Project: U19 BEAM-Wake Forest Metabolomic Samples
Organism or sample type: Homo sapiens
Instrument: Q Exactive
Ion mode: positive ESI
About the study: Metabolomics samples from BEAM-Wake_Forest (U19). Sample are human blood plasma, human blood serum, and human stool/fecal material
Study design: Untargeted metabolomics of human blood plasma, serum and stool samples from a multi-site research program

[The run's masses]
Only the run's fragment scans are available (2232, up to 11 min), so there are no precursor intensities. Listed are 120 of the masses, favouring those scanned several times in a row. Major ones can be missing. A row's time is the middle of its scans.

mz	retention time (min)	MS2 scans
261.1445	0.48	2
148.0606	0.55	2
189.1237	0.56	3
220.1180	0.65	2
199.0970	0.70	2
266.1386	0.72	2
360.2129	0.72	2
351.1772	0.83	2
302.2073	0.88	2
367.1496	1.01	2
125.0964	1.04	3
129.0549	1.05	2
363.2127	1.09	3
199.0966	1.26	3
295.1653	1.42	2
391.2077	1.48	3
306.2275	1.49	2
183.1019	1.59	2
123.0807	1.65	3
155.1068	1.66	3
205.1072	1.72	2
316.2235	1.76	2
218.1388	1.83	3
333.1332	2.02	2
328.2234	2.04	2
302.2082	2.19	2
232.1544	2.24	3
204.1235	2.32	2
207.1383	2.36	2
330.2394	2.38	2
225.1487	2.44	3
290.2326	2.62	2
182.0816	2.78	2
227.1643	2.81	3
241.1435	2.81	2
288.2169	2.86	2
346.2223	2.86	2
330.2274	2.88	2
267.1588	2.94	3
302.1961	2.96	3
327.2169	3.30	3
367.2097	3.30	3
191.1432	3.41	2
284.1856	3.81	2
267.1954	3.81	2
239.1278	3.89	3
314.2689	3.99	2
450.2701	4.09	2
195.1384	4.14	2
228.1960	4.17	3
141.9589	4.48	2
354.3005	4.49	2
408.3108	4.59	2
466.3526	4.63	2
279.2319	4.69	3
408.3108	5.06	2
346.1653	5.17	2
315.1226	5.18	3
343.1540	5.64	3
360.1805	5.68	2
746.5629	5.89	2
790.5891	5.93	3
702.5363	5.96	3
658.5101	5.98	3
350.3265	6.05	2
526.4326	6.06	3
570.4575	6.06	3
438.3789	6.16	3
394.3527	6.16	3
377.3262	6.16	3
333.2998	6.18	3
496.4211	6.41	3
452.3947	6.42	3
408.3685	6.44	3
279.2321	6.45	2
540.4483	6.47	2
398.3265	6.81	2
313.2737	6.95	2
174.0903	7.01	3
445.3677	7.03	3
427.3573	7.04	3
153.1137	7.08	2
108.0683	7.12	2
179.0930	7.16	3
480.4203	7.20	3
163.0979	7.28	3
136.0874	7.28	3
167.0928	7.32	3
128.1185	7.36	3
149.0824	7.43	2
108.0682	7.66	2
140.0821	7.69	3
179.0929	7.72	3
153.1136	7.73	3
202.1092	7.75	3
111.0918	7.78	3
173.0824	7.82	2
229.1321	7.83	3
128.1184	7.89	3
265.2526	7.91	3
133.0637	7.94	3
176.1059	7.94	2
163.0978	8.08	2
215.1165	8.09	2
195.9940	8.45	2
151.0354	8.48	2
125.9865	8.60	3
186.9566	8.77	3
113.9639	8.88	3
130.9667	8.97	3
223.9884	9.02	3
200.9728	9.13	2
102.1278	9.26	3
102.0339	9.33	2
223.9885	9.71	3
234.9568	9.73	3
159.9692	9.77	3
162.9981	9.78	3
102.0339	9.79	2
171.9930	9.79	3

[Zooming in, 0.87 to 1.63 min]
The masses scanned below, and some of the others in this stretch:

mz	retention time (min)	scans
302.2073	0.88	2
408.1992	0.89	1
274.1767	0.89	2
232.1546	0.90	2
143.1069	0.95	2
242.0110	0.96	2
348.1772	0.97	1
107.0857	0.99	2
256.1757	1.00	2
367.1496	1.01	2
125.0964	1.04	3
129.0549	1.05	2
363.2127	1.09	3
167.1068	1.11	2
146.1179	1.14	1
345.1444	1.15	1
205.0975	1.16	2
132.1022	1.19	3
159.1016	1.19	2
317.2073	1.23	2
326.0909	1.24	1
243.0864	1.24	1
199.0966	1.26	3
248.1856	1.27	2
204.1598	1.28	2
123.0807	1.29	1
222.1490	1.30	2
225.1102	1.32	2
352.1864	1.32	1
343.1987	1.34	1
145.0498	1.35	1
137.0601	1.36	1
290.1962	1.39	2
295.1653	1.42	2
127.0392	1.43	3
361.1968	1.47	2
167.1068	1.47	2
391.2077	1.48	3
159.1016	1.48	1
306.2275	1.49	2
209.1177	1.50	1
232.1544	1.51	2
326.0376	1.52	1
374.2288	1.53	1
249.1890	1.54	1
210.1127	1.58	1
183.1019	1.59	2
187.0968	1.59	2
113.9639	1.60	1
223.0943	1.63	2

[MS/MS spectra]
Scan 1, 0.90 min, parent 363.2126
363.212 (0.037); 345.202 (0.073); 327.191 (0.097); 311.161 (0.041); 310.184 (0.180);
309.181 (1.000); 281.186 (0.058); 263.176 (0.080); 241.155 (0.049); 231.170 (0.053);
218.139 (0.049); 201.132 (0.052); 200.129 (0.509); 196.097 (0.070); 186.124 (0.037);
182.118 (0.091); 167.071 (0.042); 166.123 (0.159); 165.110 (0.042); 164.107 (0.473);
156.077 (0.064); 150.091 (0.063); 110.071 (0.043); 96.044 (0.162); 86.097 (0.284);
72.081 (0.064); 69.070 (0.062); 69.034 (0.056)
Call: Likely formula C16H30N2O7 ([M+H]+, ion C16H31N2O7+).
Peaks: m/z 363.212 C16H31N2O7+ precursor | m/z 345.202 C16H29N2O6+ loss of H2O | m/z 327.191 C16H27N2O5+ loss of 2 H2O | m/z 311.161 C15H23N2O5+ | m/z 309.181 C16H25N2O4+ loss of 3 H2O | m/z 281.186 C15H25N2O3+ | m/z 263.176 C15H23N2O2+ | m/z 241.155 C12H21N2O3+ | m/z 231.170 C11H23N2O3+ | m/z 218.139 C10H20NO4+ | m/z 200.129 C10H18NO3+ | m/z 196.097 C10H14NO3+ | m/z 182.118 C10H16NO2+ | m/z 167.071 C9H11O3+ | m/z 166.123 C10H16NO+ | m/z 164.107 C10H14NO+ | m/z 150.091 C9H12NO+ | m/z 96.044 C5H6NO+ | m/z 86.097 C5H12N+ | m/z 72.081 C4H10N+ | m/z 69.070 C5H9+ | m/z 69.034 C4H5O+

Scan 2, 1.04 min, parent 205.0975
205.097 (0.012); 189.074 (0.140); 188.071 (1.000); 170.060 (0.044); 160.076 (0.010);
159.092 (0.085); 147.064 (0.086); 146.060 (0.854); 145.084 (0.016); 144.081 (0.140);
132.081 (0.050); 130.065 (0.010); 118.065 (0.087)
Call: Neutral formula C11H12N2O2 ([M+H]+); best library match Tryptophan, SMILES NC(Cc1c[nH]c2ccccc12)C(=O)O. The isomer O=C(O)CNCc1c[nH]c2ccccc12 fits about as well.
Peaks: m/z 205.097 C11H13N2O2+ precursor | m/z 188.071 C11H10NO2+ loss of NH3 | m/z 170.060 C11H8NO+ loss of H2O + NH3 | m/z 160.076 C10H10NO+ loss of CH3NO | m/z 159.092 C10H11N2+ loss of CH2O2 | m/z 146.060 C9H8NO+ loss of C2H5NO | m/z 144.081 C10H10N+ loss of CH3NO2 | m/z 132.081 C9H10N+ loss of C2H3NO2 | m/z 130.065 C9H8N+ loss of C2H5NO2 | m/z 118.065 C8H8N+ loss of C3H5NO2

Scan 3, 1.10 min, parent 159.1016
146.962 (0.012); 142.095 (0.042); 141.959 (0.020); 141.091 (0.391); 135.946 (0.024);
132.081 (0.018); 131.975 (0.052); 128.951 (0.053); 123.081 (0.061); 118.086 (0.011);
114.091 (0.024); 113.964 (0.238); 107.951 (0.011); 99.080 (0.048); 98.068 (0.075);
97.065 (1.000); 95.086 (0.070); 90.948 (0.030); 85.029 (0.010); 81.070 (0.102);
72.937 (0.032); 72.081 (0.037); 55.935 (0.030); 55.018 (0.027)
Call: Likely formula C8H14O3 ([M+H]+, ion C8H15O3+).
Peaks: m/z 141.091 C8H13O2+ loss of H2O | m/z 123.081 C8H11O+ loss of 2 H2O | m/z 99.080 C6H11O+ loss of C2H4O2 | m/z 97.065 C6H9O+ loss of C2H6O2 | m/z 95.086 C7H11+ loss of CH2O2 + H2O | m/z 81.070 C6H9+ loss of C2H6O3

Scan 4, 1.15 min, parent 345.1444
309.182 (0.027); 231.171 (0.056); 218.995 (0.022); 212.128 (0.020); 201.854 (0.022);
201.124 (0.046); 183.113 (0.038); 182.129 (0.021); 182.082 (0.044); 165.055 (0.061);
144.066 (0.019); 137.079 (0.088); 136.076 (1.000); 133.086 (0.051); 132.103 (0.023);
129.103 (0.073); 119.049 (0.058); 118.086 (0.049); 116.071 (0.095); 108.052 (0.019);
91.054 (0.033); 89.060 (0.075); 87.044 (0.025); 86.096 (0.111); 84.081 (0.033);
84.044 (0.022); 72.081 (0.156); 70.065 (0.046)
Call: Tentatively Tyr-Tyr, NC(Cc1ccc(O)cc1)C(=O)NC(Cc1ccc(O)cc1)C(=O)O or a related isomer (C18H20N2O5, [M+H]+).
Peaks: m/z 182.082 C9H12NO3+ | m/z 165.055 C9H9O3+ | m/z 136.076 C8H10NO+ | m/z 129.103 C6H13N2O+ | m/z 119.049 C8H7O+ | m/z 118.086 C5H12NO2+ | m/z 116.071 C5H10NO2+ | m/z 86.096 C5H12N+ | m/z 72.081 C4H10N+ | m/z 70.065 C4H8N+

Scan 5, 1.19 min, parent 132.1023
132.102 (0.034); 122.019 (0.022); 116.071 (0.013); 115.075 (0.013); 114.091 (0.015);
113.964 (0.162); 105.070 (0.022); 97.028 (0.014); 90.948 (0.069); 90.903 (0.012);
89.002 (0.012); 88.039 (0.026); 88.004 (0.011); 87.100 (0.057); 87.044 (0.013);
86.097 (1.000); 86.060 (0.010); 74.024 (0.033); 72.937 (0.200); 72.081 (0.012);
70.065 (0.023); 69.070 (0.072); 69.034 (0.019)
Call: Likely formula C6H13NO2 ([M+H]+, ion C6H14NO2+).
Peaks: m/z 132.102 C6H14NO2+ precursor | m/z 86.097 C5H12N+ loss of CH2O2 | m/z 69.070 C5H9+ loss of CH5NO2
Candidates for C6H13NO2 [M+H]+, with the chance of each: Leucine, CC(C)CC(N)C(=O)O (0.22) | Isoleucine, CCC(C)C(N)C(=O)O (0.12) | Norleucine, CCCCC(N)C(=O)O (0.05) | none of these (0.61)

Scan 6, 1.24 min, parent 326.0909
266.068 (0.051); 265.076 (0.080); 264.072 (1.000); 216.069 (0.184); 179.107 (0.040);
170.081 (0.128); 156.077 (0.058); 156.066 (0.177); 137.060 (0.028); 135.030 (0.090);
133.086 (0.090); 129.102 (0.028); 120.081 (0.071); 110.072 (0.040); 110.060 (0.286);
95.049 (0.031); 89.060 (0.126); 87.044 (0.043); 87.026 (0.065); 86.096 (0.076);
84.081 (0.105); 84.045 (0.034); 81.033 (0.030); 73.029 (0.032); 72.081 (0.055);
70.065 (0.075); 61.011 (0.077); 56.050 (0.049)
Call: Small ions: 170.081 C8H12NO3+, 156.077 C6H10N3O2+, 156.066 C7H10NO3+, 135.030 C5H3N4O+, 133.086 C6H13O3+, 120.081 C8H10N+, 110.060 C6H8NO+, 89.060 C4H9O2+, 86.096 C5H12N+, 84.081 C5H10N+, 72.081 C4H10N+, 70.065 C4H8N+. Candidate ion formulas, none certain: C11H20NO8S+ 0.10. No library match.

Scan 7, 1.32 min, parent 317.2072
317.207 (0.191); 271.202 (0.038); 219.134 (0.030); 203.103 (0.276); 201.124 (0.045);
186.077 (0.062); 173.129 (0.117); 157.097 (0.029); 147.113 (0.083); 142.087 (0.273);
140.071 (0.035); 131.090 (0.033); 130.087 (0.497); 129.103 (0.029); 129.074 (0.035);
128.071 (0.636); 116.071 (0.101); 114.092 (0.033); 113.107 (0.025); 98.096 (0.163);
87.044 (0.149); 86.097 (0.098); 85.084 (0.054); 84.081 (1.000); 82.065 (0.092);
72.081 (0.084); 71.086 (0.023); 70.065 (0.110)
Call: Likely formula C15H28N2O5 ([M+H]+, ion C15H29N2O5+).
Peaks: m/z 317.207 C15H29N2O5+ precursor | m/z 203.103 C8H15N2O4+ | m/z 201.124 C9H17N2O3+ | m/z 186.077 C8H12NO4+ | m/z 173.129 C8H17N2O2+ | m/z 147.113 C6H15N2O2+ | m/z 142.087 C7H12NO2+ | m/z 130.087 C6H12NO2+ | m/z 128.071 C6H10NO2+ | m/z 116.071 C5H10NO2+ | m/z 98.096 C6H12N+ | m/z 87.044 C4H7O2+ | m/z 86.097 C5H12N+ | m/z 84.081 C5H10N+ | m/z 82.065 C5H8N+ | m/z 72.081 C4H10N+ | m/z 70.065 C4H8N+

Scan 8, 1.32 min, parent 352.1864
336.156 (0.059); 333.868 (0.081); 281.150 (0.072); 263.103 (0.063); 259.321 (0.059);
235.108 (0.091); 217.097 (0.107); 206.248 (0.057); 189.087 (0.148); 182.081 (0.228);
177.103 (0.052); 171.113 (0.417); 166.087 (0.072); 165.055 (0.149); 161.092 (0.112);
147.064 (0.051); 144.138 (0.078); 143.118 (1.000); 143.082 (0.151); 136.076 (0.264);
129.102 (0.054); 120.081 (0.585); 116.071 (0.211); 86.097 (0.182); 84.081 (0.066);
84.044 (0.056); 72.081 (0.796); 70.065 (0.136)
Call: Tentatively Ala-Val-Tyr, CC(N)C(=O)NC(C(=O)NC(Cc1ccc(O)cc1)C(=O)O)C(C)C or a related isomer (C17H25N3O5, [M+H]+).
Peaks: m/z 336.156 C16H22N3O5+ loss of CH4 | m/z 281.150 C14H21N2O4+ loss of C3H5NO | m/z 263.103 C13H15N2O4+ loss of C4H11NO | m/z 235.108 C12H15N2O3+ | m/z 217.097 C12H13N2O2+ | m/z 189.087 C7H13N2O4+ | m/z 182.081 C9H12NO3+ | m/z 177.103 C10H13N2O+ | m/z 171.113 C8H15N2O2+ | m/z 166.087 C9H12NO2+ | m/z 165.055 C9H9O3+ | m/z 161.092 C6H13N2O3+ | m/z 144.138 C8H18NO+ | m/z 143.118 C7H15N2O+ | m/z 143.082 C6H11N2O2+ | m/z 136.076 C8H10NO+ | m/z 129.102 C6H13N2O+ | m/z 120.081 C8H10N+ | m/z 116.071 C5H10NO2+ | m/z 86.097 C5H12N+ | m/z 84.081 C5H10N+ | m/z 84.044 C4H6NO+ | m/z 72.081 C4H10N+ | m/z 70.065 C4H8N+

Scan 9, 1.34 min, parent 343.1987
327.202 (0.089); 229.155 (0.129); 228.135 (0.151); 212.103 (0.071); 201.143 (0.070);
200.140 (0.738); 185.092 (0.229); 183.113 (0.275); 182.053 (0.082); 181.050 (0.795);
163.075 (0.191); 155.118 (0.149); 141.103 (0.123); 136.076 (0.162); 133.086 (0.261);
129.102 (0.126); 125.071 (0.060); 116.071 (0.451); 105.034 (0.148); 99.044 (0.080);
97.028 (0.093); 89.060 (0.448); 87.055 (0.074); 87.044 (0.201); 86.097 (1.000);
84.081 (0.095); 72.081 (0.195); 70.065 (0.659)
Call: Likely formula C15H26N4O5 ([M+H]+, ion C15H27N4O5+).
Peaks: m/z 229.155 C11H21N2O3+ | m/z 228.135 C10H18N3O3+ | m/z 212.103 C9H14N3O3+ | m/z 200.140 C9H18N3O2+ | m/z 185.092 C8H13N2O3+ | m/z 183.113 C9H15N2O2+ | m/z 181.050 C9H9O4+ | m/z 163.075 C10H11O2+ | m/z 155.118 C8H15N2O+ | m/z 141.103 C7H13N2O+ | m/z 136.076 C8H10NO+ | m/z 133.086 C6H13O3+ | m/z 129.102 C6H13N2O+ | m/z 125.071 C6H9N2O+ | m/z 116.071 C5H10NO2+ | m/z 105.034 C7H5O+ | m/z 99.044 C5H7O2+ | m/z 97.028 C5H5O2+ | m/z 89.060 C4H9O2+ | m/z 87.055 C3H7N2O+ | m/z 87.044 C4H7O2+ | m/z 86.097 C5H12N+ | m/z 84.081 C5H10N+ | m/z 72.081 C4H10N+ | m/z 70.065 C4H8N+

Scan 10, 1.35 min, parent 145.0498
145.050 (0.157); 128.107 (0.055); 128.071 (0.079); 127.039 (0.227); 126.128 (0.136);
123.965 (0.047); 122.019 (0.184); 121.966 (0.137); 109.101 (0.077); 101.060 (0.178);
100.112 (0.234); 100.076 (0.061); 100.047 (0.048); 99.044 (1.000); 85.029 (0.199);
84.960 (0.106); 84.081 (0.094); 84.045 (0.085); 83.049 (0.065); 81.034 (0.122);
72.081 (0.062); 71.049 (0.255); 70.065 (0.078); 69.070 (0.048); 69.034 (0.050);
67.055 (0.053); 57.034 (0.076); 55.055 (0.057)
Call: The ion is C6H9O4+.
Peaks: m/z 145.050 C6H9O4+ precursor | m/z 127.039 C6H7O3+ loss of H2O | m/z 101.060 C5H9O2+ loss of CO2 | m/z 99.044 C5H7O2+ loss of CH2O2 | m/z 85.029 C4H5O2+ loss of C2H4O2 | m/z 83.049 C5H7O+ loss of CH2O3 | m/z 81.034 C5H5O+ loss of CH2O2 + H2O | m/z 71.049 C4H7O+ loss of C2H2O3 | m/z 69.034 C4H5O+ loss of C2H4O3 | m/z 67.055 C5H7+ loss of CH2O4 | m/z 57.034 C3H5O+ loss of C3H4O3 | m/z 55.055 C4H7+ loss of C2H2O4

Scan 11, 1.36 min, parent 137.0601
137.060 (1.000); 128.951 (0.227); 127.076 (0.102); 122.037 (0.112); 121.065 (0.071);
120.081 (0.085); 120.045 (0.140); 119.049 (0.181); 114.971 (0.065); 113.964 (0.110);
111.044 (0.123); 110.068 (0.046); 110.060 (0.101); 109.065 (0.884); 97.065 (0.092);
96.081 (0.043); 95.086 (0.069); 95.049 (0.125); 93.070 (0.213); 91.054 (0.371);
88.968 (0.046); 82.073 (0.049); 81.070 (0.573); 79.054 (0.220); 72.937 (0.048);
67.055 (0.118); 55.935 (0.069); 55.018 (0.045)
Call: The ion is C8H9O2+.
Peaks: m/z 137.060 C8H9O2+ precursor | m/z 122.037 C7H6O2+• | m/z 119.049 C8H7O+ loss of H2O | m/z 111.044 C6H7O2+ loss of C2H2 | m/z 109.065 C7H9O+ loss of CO | m/z 95.049 C6H7O+ loss of C2H2O | m/z 93.070 C7H9+ loss of CO2 | m/z 91.054 C7H7+ loss of CH2O2 | m/z 81.070 C6H9+ loss of C2O2 | m/z 79.054 C6H7+ loss of C2H2O2 | m/z 67.055 C5H7+ loss of C3H2O2 | m/z 55.018 C3H3O+ loss of C5H6O

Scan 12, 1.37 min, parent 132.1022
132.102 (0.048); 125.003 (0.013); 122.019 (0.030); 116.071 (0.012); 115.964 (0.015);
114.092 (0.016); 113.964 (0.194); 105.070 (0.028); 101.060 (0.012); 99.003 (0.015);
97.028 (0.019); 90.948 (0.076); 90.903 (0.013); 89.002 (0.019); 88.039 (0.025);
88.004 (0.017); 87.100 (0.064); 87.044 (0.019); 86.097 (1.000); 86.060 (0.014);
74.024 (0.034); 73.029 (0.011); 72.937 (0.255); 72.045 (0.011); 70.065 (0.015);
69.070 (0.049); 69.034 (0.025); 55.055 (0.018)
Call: Likely formula C6H13NO2 ([M+H]+, ion C6H14NO2+).
Peaks: m/z 132.102 C6H14NO2+ precursor | m/z 86.097 C5H12N+ loss of CH2O2 | m/z 69.070 C5H9+ loss of CH5NO2
Candidates for C6H13NO2 [M+H]+, with the chance of each: Leucine, CC(C)CC(N)C(=O)O (0.22) | Isoleucine, CCC(C)C(N)C(=O)O (0.12) | Norleucine, CCCCC(N)C(=O)O (0.05) | none of these (0.61)

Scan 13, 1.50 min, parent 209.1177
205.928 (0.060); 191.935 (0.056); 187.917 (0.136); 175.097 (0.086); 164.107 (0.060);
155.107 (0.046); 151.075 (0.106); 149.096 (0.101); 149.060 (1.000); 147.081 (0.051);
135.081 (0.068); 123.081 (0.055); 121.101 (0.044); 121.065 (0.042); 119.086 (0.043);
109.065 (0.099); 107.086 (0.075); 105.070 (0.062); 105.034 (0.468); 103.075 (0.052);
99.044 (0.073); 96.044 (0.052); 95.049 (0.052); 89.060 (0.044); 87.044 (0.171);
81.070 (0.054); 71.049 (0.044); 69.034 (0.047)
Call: Best ion formula, uncertain: C12H17O3+.
Peaks: m/z 155.107 C9H15O2+ loss of C3H2O | m/z 151.075 C9H11O2+ loss of C3H6O | m/z 149.096 C10H13O+ loss of C2H4O2 | m/z 149.060 C9H9O2+ loss of C3H8O | m/z 147.081 C10H11O+ loss of C2H6O2 | m/z 135.081 C9H11O+ loss of C3H6O2 | m/z 123.081 C8H11O+ loss of C4H6O2 | m/z 121.101 C9H13+ loss of C3H4O3 | m/z 121.065 C8H9O+ loss of C4H8O2 | m/z 119.086 C9H11+ loss of C3H6O3 | m/z 109.065 C7H9O+ | m/z 107.086 C8H11+ | m/z 105.070 C8H9+ | m/z 105.034 C7H5O+ | m/z 103.075 C5H11O2+ | m/z 99.044 C5H7O2+ | m/z 95.049 C6H7O+ | m/z 87.044 C4H7O2+ | m/z 81.070 C6H9+ | m/z 71.049 C4H7O+ | m/z 69.034 C4H5O+

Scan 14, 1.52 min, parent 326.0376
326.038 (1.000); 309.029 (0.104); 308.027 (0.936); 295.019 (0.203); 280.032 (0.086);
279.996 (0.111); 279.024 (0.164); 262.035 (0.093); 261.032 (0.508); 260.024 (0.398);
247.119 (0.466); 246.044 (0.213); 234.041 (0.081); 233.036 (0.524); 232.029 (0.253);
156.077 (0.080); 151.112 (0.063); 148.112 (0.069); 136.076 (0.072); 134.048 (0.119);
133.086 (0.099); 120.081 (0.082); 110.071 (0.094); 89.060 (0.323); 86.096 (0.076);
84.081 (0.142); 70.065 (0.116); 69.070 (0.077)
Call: [M+H]+ of C11H11N5O3S2, probably Urothion, CSc1c(C(O)CO)sc2nc3nc(N)[nH]c(=O)c3nc12.
Peaks: m/z 326.038 C11H12N5O3S2+ precursor | m/z 308.027 C11H10N5O2S2+ loss of H2O | m/z 295.019 C10H9N5O2S2+• | m/z 280.032 C10H10N5OS2+ loss of CH2O2 | m/z 279.996 C9H6N5O2S2+ loss of C2H6O | m/z 279.024 C10H9N5OS2+• | m/z 261.032 C10H7N5O2S+• | m/z 260.024 C10H6N5O2S+ | m/z 246.044 C10H8N5OS+ loss of CH4O2S | m/z 233.036 C9H7N5OS+• | m/z 232.029 C9H6N5OS+ loss of C2H6O2S | m/z 136.076 C8H10NO+ | m/z 134.048 C7H6N2O+• | m/z 120.081 C8H10N+ | m/z 110.071 C5H8N3+ | m/z 70.065 C4H8N+ | m/z 69.070 C5H9+
Candidates for C11H11N5O3S2 [M+H]+, with the chance of each: Urothion, CSc1c(C(O)CO)sc2nc3nc(N)[nH]c(=O)c3nc12 (0.74) | none of these (0.26)

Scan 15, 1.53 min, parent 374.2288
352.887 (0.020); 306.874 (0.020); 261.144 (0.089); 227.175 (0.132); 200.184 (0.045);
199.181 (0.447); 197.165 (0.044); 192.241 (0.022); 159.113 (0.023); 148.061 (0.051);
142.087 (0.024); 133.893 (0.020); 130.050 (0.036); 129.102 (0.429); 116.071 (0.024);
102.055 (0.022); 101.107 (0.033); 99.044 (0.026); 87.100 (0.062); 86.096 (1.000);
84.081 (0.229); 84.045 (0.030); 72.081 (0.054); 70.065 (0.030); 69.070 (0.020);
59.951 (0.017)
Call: Tentatively Ile-Ile-Glu, CCC(C)C(N)C(=O)NC(C(=O)NC(CCC(=O)O)C(=O)O)C(C)CC or a related isomer (C17H31N3O6, [M+H]+).
Peaks: m/z 227.175 C12H23N2O2+ | m/z 199.181 C11H23N2O+ | m/z 197.165 C11H21N2O+ | m/z 148.061 C5H10NO4+ | m/z 129.102 C6H13N2O+ | m/z 86.096 C5H12N+ | m/z 84.081 C5H10N+ | m/z 72.081 C4H10N+
Candidates for C17H31N3O6 [M+H]+, with the chance of each: Ile-Ile-Glu, CCC(C)C(N)C(=O)NC(C(=O)NC(CCC(=O)O)C(=O)O)C(C)CC (0.16) | Leu-Leu-Glu, CC(C)CC(N)C(=O)NC(CC(C)C)C(=O)NC(CCC(=O)O)C(=O)O (0.10) | Ile-Leu-Glu, CCC(C)C(N)C(=O)NC(CC(C)C)C(=O)NC(CCC(=O)O)C(=O)O (0.07) | Leu-Ile-Glu, CCC(C)C(NC(=O)C(N)CC(C)C)C(=O)NC(CCC(=O)O)C(=O)O (0.05) | none of these (0.62)

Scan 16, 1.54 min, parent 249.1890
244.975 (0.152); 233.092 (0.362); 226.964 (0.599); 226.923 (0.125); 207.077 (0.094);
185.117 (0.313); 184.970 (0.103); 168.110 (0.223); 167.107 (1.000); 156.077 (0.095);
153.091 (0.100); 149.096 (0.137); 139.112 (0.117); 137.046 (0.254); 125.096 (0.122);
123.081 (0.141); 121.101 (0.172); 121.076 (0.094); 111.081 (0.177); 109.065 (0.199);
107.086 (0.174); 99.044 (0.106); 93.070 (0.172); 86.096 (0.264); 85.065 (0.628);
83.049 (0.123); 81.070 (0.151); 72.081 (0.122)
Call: Best ion formula, uncertain: C12H26NO4+. The selected precursor is its M+1 isotope peak.

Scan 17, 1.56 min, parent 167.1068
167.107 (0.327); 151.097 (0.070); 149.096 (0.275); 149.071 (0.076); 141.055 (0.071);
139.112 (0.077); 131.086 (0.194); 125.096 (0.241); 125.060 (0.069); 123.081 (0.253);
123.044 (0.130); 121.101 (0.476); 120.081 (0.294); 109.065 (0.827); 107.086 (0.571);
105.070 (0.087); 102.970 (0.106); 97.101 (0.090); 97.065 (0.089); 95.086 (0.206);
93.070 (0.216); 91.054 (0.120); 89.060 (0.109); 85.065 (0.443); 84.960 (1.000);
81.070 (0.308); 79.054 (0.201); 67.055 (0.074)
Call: Precursor loses H2O to 149.096, C2H2O to 125.096, CH2O2 to 121.101, C2H4O2 to 107.086. Small ions: 149.096 C10H13O+, 139.112 C9H15O+, 125.096 C8H13O+, 125.060 C7H9O2+, 123.081 C8H11O+, 123.044 C7H7O2+, 121.101 C9H13+, 120.081 C8H10N+, 109.065 C7H9O+, 107.086 C8H11+, 105.070 C8H9+, 97.101 C7H13+, 97.065 C6H9O+, 95.086 C7H11+, 93.070 C7H9+, 91.054 C7H7+, 89.060 C4H9O2+, 85.065 C5H9O+, 81.070 C6H9+, 79.054 C6H7+, 67.055 C5H7+. No formula scored well. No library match.

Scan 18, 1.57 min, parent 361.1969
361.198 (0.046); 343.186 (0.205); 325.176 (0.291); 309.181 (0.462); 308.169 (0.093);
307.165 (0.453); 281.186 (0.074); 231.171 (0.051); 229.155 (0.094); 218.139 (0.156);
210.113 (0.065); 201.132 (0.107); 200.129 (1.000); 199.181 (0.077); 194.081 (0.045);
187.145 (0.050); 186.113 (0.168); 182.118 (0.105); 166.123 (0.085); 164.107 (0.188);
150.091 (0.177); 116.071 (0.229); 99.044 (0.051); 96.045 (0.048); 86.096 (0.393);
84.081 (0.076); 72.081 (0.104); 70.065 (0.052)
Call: Likely formula C16H28N2O7 ([M+H]+, ion C16H29N2O7+).
Peaks: m/z 361.198 C16H29N2O7+ precursor | m/z 343.186 C16H27N2O6+ loss of H2O | m/z 325.176 C16H25N2O5+ loss of 2 H2O | m/z 307.165 C16H23N2O4+ loss of 3 H2O | m/z 281.186 C15H25N2O3+ loss of CH4O4 | m/z 231.171 C11H23N2O3+ | m/z 229.155 C11H21N2O3+ | m/z 218.139 C10H20NO4+ | m/z 210.113 C11H16NO3+ | m/z 200.129 C10H18NO3+ | m/z 199.181 C11H23N2O+ | m/z 194.081 C10H12NO3+ | m/z 187.145 C9H19N2O2+ | m/z 186.113 C9H16NO3+ | m/z 182.118 C10H16NO2+ | m/z 166.123 C10H16NO+ | m/z 164.107 C10H14NO+ | m/z 150.091 C9H12NO+ | m/z 116.071 C5H10NO2+ | m/z 99.044 C5H7O2+ | m/z 96.045 C5H6NO+ | m/z 86.096 C5H12N+ | m/z 84.081 C5H10N+ | m/z 72.081 C4H10N+ | m/z 70.065 C4H8N+

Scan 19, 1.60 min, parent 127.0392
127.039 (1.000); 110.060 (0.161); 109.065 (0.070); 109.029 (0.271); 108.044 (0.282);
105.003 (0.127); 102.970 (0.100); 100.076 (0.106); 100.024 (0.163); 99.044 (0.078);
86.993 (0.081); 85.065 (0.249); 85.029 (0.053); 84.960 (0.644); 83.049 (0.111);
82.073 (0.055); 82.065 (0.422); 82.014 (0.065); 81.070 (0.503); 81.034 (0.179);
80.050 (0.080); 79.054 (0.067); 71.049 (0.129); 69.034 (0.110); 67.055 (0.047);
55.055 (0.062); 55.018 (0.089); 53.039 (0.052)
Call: Best ion formula, uncertain: C6H7O3+. This scan alone may not settle the call. Much of the strong signal is not assigned to this ion.

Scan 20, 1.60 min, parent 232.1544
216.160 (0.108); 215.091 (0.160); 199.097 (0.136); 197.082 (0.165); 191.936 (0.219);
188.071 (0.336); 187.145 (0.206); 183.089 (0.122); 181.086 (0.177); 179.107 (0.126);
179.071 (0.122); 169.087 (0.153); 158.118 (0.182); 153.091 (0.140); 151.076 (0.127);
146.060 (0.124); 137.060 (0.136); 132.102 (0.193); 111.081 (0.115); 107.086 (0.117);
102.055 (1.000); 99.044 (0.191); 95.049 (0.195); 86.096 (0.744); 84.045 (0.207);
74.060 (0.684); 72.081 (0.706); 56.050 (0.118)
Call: The ion is C11H22NO4+.
Peaks: m/z 179.107 C11H15O2+ loss of 2 H2O + NH3 | m/z 169.087 C9H13O3+ | m/z 158.118 C8H16NO2+ loss of C3H6O2 | m/z 153.091 C9H13O2+ | m/z 151.076 C9H11O2+ | m/z 137.060 C8H9O2+ | m/z 132.102 C6H14NO2+ | m/z 111.081 C7H11O+ | m/z 107.086 C8H11+ | m/z 102.055 C4H8NO2+ | m/z 99.044 C5H7O2+ | m/z 95.049 C6H7O+ | m/z 86.096 C5H12N+ | m/z 84.045 C4H6NO+ | m/z 74.060 C3H8NO+ | m/z 72.081 C4H10N+ | m/z 56.050 C3H6N+

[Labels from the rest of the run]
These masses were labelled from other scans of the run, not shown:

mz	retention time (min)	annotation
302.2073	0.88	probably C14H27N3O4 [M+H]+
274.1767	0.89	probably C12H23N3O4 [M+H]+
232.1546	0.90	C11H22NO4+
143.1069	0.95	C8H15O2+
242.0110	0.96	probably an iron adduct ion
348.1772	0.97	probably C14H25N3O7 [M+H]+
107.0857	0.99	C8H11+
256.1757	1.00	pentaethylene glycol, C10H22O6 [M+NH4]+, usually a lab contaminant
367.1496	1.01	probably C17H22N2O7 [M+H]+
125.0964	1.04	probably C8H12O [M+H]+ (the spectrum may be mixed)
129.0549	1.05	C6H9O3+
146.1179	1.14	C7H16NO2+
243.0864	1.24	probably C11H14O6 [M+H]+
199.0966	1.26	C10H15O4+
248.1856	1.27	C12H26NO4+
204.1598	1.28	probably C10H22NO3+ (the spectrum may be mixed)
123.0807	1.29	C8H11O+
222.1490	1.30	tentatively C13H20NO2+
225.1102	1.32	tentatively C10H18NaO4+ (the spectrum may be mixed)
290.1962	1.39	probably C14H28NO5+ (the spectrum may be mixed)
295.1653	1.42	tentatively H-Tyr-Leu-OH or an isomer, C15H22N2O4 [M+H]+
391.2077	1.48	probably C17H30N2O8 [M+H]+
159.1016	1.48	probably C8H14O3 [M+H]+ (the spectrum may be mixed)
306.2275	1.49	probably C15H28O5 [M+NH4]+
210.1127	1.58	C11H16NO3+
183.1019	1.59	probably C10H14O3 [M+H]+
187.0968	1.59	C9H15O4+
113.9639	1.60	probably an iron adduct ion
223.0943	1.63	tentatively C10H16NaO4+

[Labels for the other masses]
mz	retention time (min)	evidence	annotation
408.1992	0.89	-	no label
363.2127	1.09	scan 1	probably C16H30N2O7 [M+H]+
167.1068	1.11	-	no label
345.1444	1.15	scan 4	tentatively Tyr-Tyr or an isomer, C18H20N2O5 [M+H]+
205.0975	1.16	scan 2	putatively Tryptophan or an isomer, C11H12N2O2 [M+H]+
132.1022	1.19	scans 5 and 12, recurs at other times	probably C6H13NO2 [M+H]+ (perhaps background, or a peak's tail)
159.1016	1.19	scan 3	probably C8H14O3 [M+H]+
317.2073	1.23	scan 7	probably C15H28N2O5 [M+H]+
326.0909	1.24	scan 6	no label
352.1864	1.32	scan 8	tentatively Ala-Val-Tyr or an isomer, C17H25N3O5 [M+H]+
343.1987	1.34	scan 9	probably C15H26N4O5 [M+H]+
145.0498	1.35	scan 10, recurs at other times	C6H9O4+ (perhaps background, or a peak's tail)
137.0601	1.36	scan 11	C8H9O2+
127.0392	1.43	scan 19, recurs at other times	tentatively C6H7O3+ (the spectrum may be mixed) (perhaps background, or a peak's tail)
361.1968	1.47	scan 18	probably C16H28N2O7 [M+H]+
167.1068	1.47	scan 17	no label
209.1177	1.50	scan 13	tentatively C12H17O3+
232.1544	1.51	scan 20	C11H22NO4+
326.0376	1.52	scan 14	likely Urothion, C11H11N5O3S2 [M+H]+
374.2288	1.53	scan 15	tentatively Ile-Ile-Glu or an isomer, C17H31N3O6 [M+H]+
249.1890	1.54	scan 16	perhaps an isotope peak of C12H26NO4+